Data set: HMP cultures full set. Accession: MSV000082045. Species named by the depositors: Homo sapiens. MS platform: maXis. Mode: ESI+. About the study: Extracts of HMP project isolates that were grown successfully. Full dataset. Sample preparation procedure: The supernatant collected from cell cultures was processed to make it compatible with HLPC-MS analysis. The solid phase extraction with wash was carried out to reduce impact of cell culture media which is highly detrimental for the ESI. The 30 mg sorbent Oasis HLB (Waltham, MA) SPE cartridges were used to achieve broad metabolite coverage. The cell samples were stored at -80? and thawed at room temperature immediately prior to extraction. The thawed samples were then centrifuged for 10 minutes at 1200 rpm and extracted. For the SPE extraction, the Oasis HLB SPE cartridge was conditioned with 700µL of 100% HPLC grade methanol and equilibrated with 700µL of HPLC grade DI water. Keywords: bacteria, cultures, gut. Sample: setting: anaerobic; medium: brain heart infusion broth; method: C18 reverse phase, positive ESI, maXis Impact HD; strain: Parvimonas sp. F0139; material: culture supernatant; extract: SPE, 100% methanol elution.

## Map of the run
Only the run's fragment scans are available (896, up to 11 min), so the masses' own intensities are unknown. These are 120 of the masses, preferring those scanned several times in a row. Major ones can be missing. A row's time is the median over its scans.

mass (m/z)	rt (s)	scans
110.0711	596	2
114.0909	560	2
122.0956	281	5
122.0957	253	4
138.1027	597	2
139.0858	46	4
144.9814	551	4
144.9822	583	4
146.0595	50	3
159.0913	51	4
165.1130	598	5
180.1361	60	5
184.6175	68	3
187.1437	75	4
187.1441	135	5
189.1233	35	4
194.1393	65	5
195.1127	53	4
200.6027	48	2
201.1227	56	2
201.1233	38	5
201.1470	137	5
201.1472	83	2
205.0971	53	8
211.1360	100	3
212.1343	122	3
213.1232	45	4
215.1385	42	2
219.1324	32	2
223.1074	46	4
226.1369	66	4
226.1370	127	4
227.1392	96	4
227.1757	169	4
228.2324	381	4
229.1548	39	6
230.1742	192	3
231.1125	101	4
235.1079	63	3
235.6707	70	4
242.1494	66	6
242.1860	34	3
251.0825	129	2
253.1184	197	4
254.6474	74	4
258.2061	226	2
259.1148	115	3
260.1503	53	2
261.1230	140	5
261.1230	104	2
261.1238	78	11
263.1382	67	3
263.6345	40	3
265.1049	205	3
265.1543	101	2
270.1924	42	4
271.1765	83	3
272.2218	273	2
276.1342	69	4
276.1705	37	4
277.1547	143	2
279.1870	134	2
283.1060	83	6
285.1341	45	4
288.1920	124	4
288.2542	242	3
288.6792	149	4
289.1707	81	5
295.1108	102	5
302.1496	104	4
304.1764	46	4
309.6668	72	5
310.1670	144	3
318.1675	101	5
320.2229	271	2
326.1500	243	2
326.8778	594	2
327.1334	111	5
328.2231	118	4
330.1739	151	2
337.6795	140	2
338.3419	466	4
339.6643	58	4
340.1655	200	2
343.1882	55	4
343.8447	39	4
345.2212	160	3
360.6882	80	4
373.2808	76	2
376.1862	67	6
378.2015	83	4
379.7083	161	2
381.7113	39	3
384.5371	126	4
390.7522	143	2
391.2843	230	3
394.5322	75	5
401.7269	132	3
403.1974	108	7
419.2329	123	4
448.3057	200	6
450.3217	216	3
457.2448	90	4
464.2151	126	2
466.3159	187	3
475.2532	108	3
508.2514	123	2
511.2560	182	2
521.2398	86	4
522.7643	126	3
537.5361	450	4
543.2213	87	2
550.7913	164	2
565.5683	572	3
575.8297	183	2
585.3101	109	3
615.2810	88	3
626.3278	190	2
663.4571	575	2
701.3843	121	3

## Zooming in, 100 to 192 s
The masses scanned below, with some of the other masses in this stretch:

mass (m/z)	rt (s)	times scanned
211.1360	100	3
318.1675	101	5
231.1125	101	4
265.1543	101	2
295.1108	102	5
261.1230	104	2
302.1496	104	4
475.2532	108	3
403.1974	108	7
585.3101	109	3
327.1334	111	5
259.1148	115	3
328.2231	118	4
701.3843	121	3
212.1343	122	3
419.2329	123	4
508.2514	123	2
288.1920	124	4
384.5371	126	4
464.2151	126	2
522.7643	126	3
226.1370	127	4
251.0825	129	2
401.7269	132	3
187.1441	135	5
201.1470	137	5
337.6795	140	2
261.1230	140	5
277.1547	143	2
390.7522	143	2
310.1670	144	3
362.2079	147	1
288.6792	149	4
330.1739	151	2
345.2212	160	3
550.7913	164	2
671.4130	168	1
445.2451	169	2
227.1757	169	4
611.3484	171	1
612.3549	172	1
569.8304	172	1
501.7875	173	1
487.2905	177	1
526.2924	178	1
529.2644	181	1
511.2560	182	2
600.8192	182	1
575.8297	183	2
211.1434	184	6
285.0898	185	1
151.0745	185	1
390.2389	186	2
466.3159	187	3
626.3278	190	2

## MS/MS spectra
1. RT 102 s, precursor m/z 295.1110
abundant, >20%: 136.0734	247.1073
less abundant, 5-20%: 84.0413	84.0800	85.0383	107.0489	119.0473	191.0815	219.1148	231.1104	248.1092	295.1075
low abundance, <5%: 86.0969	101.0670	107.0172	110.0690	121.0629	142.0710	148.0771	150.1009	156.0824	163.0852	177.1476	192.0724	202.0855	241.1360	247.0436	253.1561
Likely formula C14H18N2O3S ([M+H]+, ion C14H19N2O3S+). Class: Carboxylic acids and derivatives. This scan alone may not settle the call.
Structure candidates for C14H18N2O3S [M+H]+, most likely first:
  CSCCC1NC(=O)C(Cc2ccc(O)cc2)NC1=O: 40%
  something else: 60%
Peak assignments:
  295.1075: C14H19N2O3S+ precursor
  247.1073: C13H15N2O3+ loss of CH4S
  191.0815: C10H11N2O2+ loss of C4H8OS
  107.0489: C7H7O+ loss of C7H12N2O2S
  86.0969: C5H12N+
  84.0800: C5H10N+

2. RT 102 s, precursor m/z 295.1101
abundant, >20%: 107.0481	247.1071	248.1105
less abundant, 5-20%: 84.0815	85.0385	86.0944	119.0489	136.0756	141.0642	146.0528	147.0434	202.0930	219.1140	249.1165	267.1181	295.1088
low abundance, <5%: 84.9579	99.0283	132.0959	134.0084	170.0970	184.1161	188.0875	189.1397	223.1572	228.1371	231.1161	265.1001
Tentative composition C14H19N2O3S+.
Structure candidates for C14H18N2O3S [M+H]+, most likely first:
  CSCCC1NC(=O)C(Cc2ccc(O)cc2)NC1=O: 31%
  something else: 69%
Peak assignments:
  295.1088: C14H19N2O3S+ precursor
  247.1071: C13H15N2O3+ loss of CH4S
  147.0434: C9H7O2+ loss of C5H12N2OS
  136.0756: C8H10NO+ loss of C6H9NO2S
  119.0489: C8H7O+ loss of C6H12N2O2S
  107.0481: C7H7O+ loss of C7H12N2O2S
  85.0385: C3H5N2O+
  84.0815: C5H10N+

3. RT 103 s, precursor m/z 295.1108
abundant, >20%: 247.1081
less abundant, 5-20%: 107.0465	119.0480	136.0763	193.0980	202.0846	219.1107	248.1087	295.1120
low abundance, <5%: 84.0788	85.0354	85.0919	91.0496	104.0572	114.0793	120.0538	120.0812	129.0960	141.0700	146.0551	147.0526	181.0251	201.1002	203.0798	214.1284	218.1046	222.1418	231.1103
Likely CSCCC1NC(=O)C(Cc2ccc(O)cc2)NC1=O or a close isomer (C14H18N2O3S, [M+H]+). Class: Carboxylic acids and derivatives.
Peak assignments:
  295.1120: C14H19N2O3S+ precursor
  247.1081: C13H15N2O3+ loss of CH4S
  202.0846: C12H12NO2+ loss of C2H7NOS
  136.0763: C8H10NO+ loss of C6H9NO2S
  119.0480: C8H7O+ loss of C6H12N2O2S
  91.0496: C2H7N2O2+

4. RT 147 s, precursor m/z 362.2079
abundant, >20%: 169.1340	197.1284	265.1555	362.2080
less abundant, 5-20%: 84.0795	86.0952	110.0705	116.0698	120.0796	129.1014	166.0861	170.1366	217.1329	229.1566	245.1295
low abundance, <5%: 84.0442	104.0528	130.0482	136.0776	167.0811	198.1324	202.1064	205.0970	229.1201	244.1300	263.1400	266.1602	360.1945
Likely formula C19H27N3O4 ([M+H]+, ion C19H28N3O4+).
Structure candidates for C19H27N3O4 [M+H]+, most likely first:
  Pro-Val-Phe, CC(C)C(NC(=O)C1CCCN1)C(=O)NC(Cc1ccccc1)C(=O)O: 47%
  something else: 53%
Peak assignments:
  362.2080: C19H28N3O4+ precursor
  265.1555: C14H21N2O3+ loss of C5H7NO
  217.1329: C13H17N2O+ loss of C6H11NO3
  197.1284: C10H17N2O2+ loss of C9H11NO2
  169.1340: C9H17N2O+ loss of C10H11NO3
  166.0861: C9H12NO2+ loss of C10H16N2O2
  129.1014: C6H13N2O+
  116.0698: C5H10NO2+
  110.0705: C5H8N3+
  86.0952: C5H12N+
  84.0795: C5H10N+

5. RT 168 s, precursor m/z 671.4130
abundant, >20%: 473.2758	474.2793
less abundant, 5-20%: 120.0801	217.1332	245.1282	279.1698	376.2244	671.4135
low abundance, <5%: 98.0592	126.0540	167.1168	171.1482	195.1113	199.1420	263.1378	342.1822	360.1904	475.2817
[M+H]+ of C35H54N6O7; a weak lead is CC(C)CC(NC(=O)C(Cc1ccccc1)NC(=O)C1CCCN1C(=O)C1CCCN1C(=O)C(NC(=O)C(N)C(C)C)C(C)C)C(=O)O or something close to it. Class: Polypeptides.
Peak assignments:
  671.4135: C35H55N6O7+ precursor
  473.2758: C25H37N4O5+ loss of C10H18N2O2
  279.1698: C15H23N2O3+
  245.1282: C14H17N2O2+
  217.1332: C13H17N2O+
  171.1482: C9H19N2O+

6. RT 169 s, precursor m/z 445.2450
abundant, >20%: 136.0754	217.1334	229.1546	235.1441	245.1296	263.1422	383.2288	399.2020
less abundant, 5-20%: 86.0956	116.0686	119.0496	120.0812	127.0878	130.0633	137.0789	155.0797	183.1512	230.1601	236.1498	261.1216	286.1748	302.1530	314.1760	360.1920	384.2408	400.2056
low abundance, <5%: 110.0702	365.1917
Neutral losses: C2H6O to 399.2020. Fragments with one fitting formula: 86.0956 C5H12N+.

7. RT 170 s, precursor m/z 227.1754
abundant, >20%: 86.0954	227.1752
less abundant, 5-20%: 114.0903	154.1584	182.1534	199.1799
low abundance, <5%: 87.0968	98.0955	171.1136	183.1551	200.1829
[M+H]+ of C12H22N2O2; a weak lead is Cyclo(L-leucyl-leucyl), CC(C)CC1NC(=O)C(CC(C)C)NC1=O or something close to it. Class: Carboxylic acids and derivatives.
Peak assignments:
  227.1752: C12H23N2O2+ precursor
  199.1799: C11H23N2O+ loss of CO
  182.1534: C11H20NO+ loss of CH3NO
  154.1584: C10H20N+ loss of C2H3NO2
  114.0903: C6H12NO+ loss of C6H11NO
  86.0954: C5H12N+ loss of C7H11NO2

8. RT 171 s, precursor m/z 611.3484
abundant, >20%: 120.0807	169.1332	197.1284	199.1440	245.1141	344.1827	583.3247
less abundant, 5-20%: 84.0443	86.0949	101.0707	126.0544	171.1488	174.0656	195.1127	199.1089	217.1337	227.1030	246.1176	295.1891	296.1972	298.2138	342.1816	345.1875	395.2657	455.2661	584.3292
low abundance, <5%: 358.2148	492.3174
Fragments with one fitting formula: 101.0707 C4H9N2O+, 84.0443 C4H6NO+.

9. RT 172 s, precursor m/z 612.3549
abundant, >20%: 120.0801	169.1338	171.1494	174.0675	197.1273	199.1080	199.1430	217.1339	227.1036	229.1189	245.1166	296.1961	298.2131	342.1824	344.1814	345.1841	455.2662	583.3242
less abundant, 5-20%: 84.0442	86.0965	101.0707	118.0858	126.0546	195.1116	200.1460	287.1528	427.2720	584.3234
Neutral losses: C2H4 to 584.3234. Fragments with one fitting formula: 171.1494 C9H19N2O+, 169.1338 C9H17N2O+, 118.0858 C5H12NO2+, 101.0707 C4H9N2O+, 86.0965 C5H12N+, 84.0442 C4H6NO+.

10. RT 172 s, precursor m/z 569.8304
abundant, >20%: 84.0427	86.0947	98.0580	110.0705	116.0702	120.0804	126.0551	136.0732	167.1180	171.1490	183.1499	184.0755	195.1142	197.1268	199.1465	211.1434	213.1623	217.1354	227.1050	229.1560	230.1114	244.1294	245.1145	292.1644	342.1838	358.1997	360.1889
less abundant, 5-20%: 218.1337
Fragments with one fitting formula: 171.1490 C9H19N2O+, 167.1180 C9H15N2O+, 126.0551 C6H8NO2+, 116.0702 C5H10NO2+, 110.0705 C5H8N3+.

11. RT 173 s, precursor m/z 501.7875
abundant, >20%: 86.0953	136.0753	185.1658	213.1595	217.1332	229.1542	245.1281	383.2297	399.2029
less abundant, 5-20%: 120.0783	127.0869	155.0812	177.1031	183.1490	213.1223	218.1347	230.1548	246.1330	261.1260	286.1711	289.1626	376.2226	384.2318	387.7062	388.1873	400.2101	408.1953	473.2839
Fragments with one fitting formula: 127.0869 C6H11N2O+, 86.0953 C5H12N+.

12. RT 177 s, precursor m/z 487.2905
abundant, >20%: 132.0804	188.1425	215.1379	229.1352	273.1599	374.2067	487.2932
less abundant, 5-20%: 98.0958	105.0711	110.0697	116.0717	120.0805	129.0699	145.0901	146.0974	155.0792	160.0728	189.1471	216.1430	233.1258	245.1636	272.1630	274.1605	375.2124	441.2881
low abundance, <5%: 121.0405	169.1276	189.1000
Likely formula C26H38N4O5 ([M+H]+, ion C26H39N4O5+).
Peak assignments:
  487.2932: C26H39N4O5+ precursor
  374.2067: C20H28N3O4+ loss of C6H11NO
  273.1599: C16H21N2O2+
  272.1630: C17H22NO2+
  245.1636: C15H21N2O+
  215.1379: C10H19N2O3+
  188.1425: C13H18N+
  132.0804: C9H10N+
  129.0699: C10H9+
  98.0958: C6H12N+

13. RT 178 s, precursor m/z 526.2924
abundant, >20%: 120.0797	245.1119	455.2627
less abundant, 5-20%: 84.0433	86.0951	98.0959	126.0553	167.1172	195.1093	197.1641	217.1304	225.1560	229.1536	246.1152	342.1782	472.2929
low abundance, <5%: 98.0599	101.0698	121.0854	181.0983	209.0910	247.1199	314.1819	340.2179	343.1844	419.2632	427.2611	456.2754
Fragments with one fitting formula: 126.0553 C6H8NO2+, 98.0959 C6H12N+, 86.0951 C5H12N+.

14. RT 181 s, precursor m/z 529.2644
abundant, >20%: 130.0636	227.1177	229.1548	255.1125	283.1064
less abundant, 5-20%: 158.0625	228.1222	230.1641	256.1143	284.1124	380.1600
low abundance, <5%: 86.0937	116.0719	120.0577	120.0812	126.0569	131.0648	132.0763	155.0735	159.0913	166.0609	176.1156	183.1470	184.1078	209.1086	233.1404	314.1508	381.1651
Tentative composition C27H37N4O7+. Another ion of the same compound would help confirm this.
Peak assignments:
  380.1600: C21H22N3O4+ loss of C6H15NO3
  283.1064: C16H15N2O3+
  255.1125: C15H15N2O2+
  230.1641: C14H20N3+
  229.1548: C11H21N2O3+
  227.1177: C14H15N2O+

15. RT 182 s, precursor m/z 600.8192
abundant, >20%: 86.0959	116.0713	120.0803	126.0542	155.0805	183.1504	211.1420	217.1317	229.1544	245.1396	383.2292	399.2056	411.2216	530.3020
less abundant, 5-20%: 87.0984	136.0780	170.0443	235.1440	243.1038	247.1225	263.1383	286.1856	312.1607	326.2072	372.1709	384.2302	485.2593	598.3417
Fragments with one fitting formula: 116.0713 C5H10NO2+, 86.0959 C5H12N+.

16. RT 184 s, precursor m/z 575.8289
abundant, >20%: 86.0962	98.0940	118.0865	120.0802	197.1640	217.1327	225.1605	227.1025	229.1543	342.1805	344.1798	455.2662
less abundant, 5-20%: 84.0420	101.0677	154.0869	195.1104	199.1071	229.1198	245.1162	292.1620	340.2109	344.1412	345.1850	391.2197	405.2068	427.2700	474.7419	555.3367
Fragments with one fitting formula: 118.0865 C5H12NO2+, 86.0962 C5H12N+.

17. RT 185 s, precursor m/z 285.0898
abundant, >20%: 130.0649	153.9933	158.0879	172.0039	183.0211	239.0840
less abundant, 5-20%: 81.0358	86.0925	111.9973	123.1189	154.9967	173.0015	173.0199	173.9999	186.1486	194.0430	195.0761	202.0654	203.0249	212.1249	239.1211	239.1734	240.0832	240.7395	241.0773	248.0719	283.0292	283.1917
Tentative composition C12H17N2O4S+.

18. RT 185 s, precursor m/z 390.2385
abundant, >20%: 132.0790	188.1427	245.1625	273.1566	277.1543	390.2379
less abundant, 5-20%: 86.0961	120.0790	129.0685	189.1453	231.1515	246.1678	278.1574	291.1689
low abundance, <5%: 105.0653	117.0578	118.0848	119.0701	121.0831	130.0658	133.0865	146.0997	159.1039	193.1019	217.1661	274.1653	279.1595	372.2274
Tentative composition C21H32N3O4+.
Peak assignments:
  390.2379: C21H32N3O4+ precursor
  291.1689: C16H23N2O3+ loss of C5H9NO
  277.1543: C15H21N2O3+ loss of C6H11NO
  245.1625: C15H21N2O+ loss of C6H11NO3
  188.1427: C13H18N+
  129.0685: C10H9+
  86.0961: C5H12N+

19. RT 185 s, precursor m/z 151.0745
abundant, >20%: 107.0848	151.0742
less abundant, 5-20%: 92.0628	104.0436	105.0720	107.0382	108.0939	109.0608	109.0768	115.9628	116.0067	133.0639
Likely formula C9H10O2 ([M+H]+, ion C9H11O2+).
Structure candidates for C9H10O2 [M+H]+, most likely first:
  3,5-dimethylbenzoic acid, Cc1cc(C)cc(C(=O)O)c1: 33%
  5-methylidene-3a,4,6,6a-tetrahydropentalene-1,3-dione, C=C1CC2C(=O)CC(=O)C2C1: 4%
  2-ethylidene-5-methylidenehex-3-enedial, C=C(C=O)C=CC(C=O)=CC: 4%
  something else: 59%
Peak assignments:
  151.0742: C9H11O2+ precursor
  133.0639: C9H9O+ loss of H2O
  107.0848: C8H11+ loss of CO2

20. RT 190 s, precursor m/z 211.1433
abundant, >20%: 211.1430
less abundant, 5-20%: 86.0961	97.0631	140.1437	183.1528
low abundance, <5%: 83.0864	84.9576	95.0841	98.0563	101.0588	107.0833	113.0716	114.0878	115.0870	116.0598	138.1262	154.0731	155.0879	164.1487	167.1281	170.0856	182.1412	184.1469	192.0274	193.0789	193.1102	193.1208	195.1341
Likely formula C11H18N2O2 ([M+H]+, ion C11H19N2O2+).

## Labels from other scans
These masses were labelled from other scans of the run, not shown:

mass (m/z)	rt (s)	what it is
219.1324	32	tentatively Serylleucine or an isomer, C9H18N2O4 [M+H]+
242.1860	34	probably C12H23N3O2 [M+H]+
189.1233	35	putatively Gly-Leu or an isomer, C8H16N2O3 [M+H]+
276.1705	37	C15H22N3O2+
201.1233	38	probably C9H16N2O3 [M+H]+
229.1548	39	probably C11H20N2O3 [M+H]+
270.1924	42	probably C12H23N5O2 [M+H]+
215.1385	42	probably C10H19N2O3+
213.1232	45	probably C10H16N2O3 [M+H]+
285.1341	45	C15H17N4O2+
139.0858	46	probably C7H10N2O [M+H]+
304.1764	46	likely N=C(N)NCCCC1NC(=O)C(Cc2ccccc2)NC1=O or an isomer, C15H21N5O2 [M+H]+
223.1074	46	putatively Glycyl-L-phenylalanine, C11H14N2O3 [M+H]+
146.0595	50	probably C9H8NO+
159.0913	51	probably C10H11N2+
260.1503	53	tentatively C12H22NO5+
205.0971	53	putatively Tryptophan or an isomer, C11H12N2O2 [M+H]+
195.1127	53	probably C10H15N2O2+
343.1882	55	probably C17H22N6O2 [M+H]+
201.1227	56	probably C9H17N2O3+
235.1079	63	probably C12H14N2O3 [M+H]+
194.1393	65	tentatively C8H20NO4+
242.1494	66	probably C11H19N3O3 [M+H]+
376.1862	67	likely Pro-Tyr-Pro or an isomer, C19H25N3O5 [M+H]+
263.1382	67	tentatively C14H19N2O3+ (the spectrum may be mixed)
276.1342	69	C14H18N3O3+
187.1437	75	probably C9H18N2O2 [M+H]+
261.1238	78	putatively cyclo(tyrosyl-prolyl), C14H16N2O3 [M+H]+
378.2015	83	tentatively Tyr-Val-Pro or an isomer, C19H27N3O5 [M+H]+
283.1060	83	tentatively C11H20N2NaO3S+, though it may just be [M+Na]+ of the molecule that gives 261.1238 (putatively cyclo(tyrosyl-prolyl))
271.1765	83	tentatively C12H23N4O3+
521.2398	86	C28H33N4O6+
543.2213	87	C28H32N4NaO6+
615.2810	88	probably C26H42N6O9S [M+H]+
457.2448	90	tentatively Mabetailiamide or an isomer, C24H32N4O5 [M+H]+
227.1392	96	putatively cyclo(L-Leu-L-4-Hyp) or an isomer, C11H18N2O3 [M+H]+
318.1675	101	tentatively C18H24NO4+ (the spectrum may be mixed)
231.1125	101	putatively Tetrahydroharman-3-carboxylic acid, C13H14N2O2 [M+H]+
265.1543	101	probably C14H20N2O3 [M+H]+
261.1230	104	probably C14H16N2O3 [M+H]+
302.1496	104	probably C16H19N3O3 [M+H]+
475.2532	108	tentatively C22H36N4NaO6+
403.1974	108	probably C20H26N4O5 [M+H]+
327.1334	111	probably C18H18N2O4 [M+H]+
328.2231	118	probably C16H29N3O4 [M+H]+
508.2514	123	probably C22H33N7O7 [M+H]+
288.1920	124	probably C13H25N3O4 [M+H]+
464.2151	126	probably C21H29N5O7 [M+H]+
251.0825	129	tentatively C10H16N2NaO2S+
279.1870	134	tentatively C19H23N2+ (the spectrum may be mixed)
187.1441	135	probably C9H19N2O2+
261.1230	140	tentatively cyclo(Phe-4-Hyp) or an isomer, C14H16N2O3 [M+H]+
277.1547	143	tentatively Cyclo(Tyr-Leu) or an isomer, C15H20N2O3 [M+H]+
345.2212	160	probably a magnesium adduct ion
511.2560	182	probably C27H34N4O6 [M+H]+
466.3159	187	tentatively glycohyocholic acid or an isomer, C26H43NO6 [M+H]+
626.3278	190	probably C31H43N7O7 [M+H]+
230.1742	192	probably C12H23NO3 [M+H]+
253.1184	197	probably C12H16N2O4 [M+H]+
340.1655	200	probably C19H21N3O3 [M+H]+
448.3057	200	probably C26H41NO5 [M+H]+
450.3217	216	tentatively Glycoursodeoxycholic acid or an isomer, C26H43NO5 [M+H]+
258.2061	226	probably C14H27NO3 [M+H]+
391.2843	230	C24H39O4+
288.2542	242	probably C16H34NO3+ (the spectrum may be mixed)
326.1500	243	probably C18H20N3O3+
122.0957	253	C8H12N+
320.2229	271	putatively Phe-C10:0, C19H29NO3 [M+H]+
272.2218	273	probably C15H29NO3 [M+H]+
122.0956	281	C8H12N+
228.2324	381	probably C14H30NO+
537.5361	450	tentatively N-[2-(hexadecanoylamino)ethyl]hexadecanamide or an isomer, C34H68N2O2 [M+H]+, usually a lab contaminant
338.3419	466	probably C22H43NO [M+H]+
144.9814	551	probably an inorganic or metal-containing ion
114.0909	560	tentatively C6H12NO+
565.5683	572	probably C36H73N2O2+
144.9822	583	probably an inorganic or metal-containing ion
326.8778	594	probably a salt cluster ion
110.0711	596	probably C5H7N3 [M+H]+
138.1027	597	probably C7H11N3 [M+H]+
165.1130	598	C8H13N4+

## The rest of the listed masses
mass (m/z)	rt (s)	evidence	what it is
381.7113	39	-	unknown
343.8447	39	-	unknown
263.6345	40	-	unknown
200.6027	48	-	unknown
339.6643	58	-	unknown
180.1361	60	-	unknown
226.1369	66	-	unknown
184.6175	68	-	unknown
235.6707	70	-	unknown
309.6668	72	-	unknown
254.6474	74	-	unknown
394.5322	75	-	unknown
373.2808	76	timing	probably [2M+H]+ of the molecule that gives 187.1437 (C9H18N2O2)
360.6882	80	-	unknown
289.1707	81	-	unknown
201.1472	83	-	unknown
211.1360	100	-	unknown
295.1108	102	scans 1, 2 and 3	likely CSCCC1NC(=O)C(Cc2ccc(O)cc2)NC1=O or an isomer, C14H18N2O3S [M+H]+
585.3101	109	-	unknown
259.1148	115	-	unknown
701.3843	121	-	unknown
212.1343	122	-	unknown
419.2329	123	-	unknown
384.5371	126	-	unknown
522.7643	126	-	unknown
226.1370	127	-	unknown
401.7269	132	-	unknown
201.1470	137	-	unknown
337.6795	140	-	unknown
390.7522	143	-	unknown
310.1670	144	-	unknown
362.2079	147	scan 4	probably C19H27N3O4 [M+H]+
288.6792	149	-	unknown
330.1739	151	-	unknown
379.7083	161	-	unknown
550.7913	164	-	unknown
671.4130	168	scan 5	tentatively CC(C)CC(NC(=O)C(Cc1ccccc1)NC(=O)C1CCCN1C(=O)C1CCCN1C(=O)C(NC(=O)C(N)C(C)C)C(C)C)C(=O)O or an isomer, C35H54N6O7 [M+H]+
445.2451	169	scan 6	unknown
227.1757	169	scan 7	tentatively Cyclo(L-leucyl-leucyl) or an isomer, C12H22N2O2 [M+H]+
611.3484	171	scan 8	unknown
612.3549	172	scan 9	unknown
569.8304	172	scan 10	unknown
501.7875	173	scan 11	unknown
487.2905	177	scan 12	probably C26H38N4O5 [M+H]+
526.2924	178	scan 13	unknown
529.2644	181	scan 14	tentatively C27H37N4O7+
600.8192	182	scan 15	unknown
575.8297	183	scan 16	unknown
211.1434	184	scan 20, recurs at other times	probably C11H18N2O2 [M+H]+ (perhaps background, or a peak's tail)
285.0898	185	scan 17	tentatively C12H17N2O4S+
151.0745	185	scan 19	probably C9H10O2 [M+H]+
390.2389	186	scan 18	tentatively C21H32N3O4+
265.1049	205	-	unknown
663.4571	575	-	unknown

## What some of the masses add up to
- At 75 s, 2 masses probably come from one molecule, C9H18N2O2: 187.1437 [M+H]+ and 373.2808 [2M+H]+.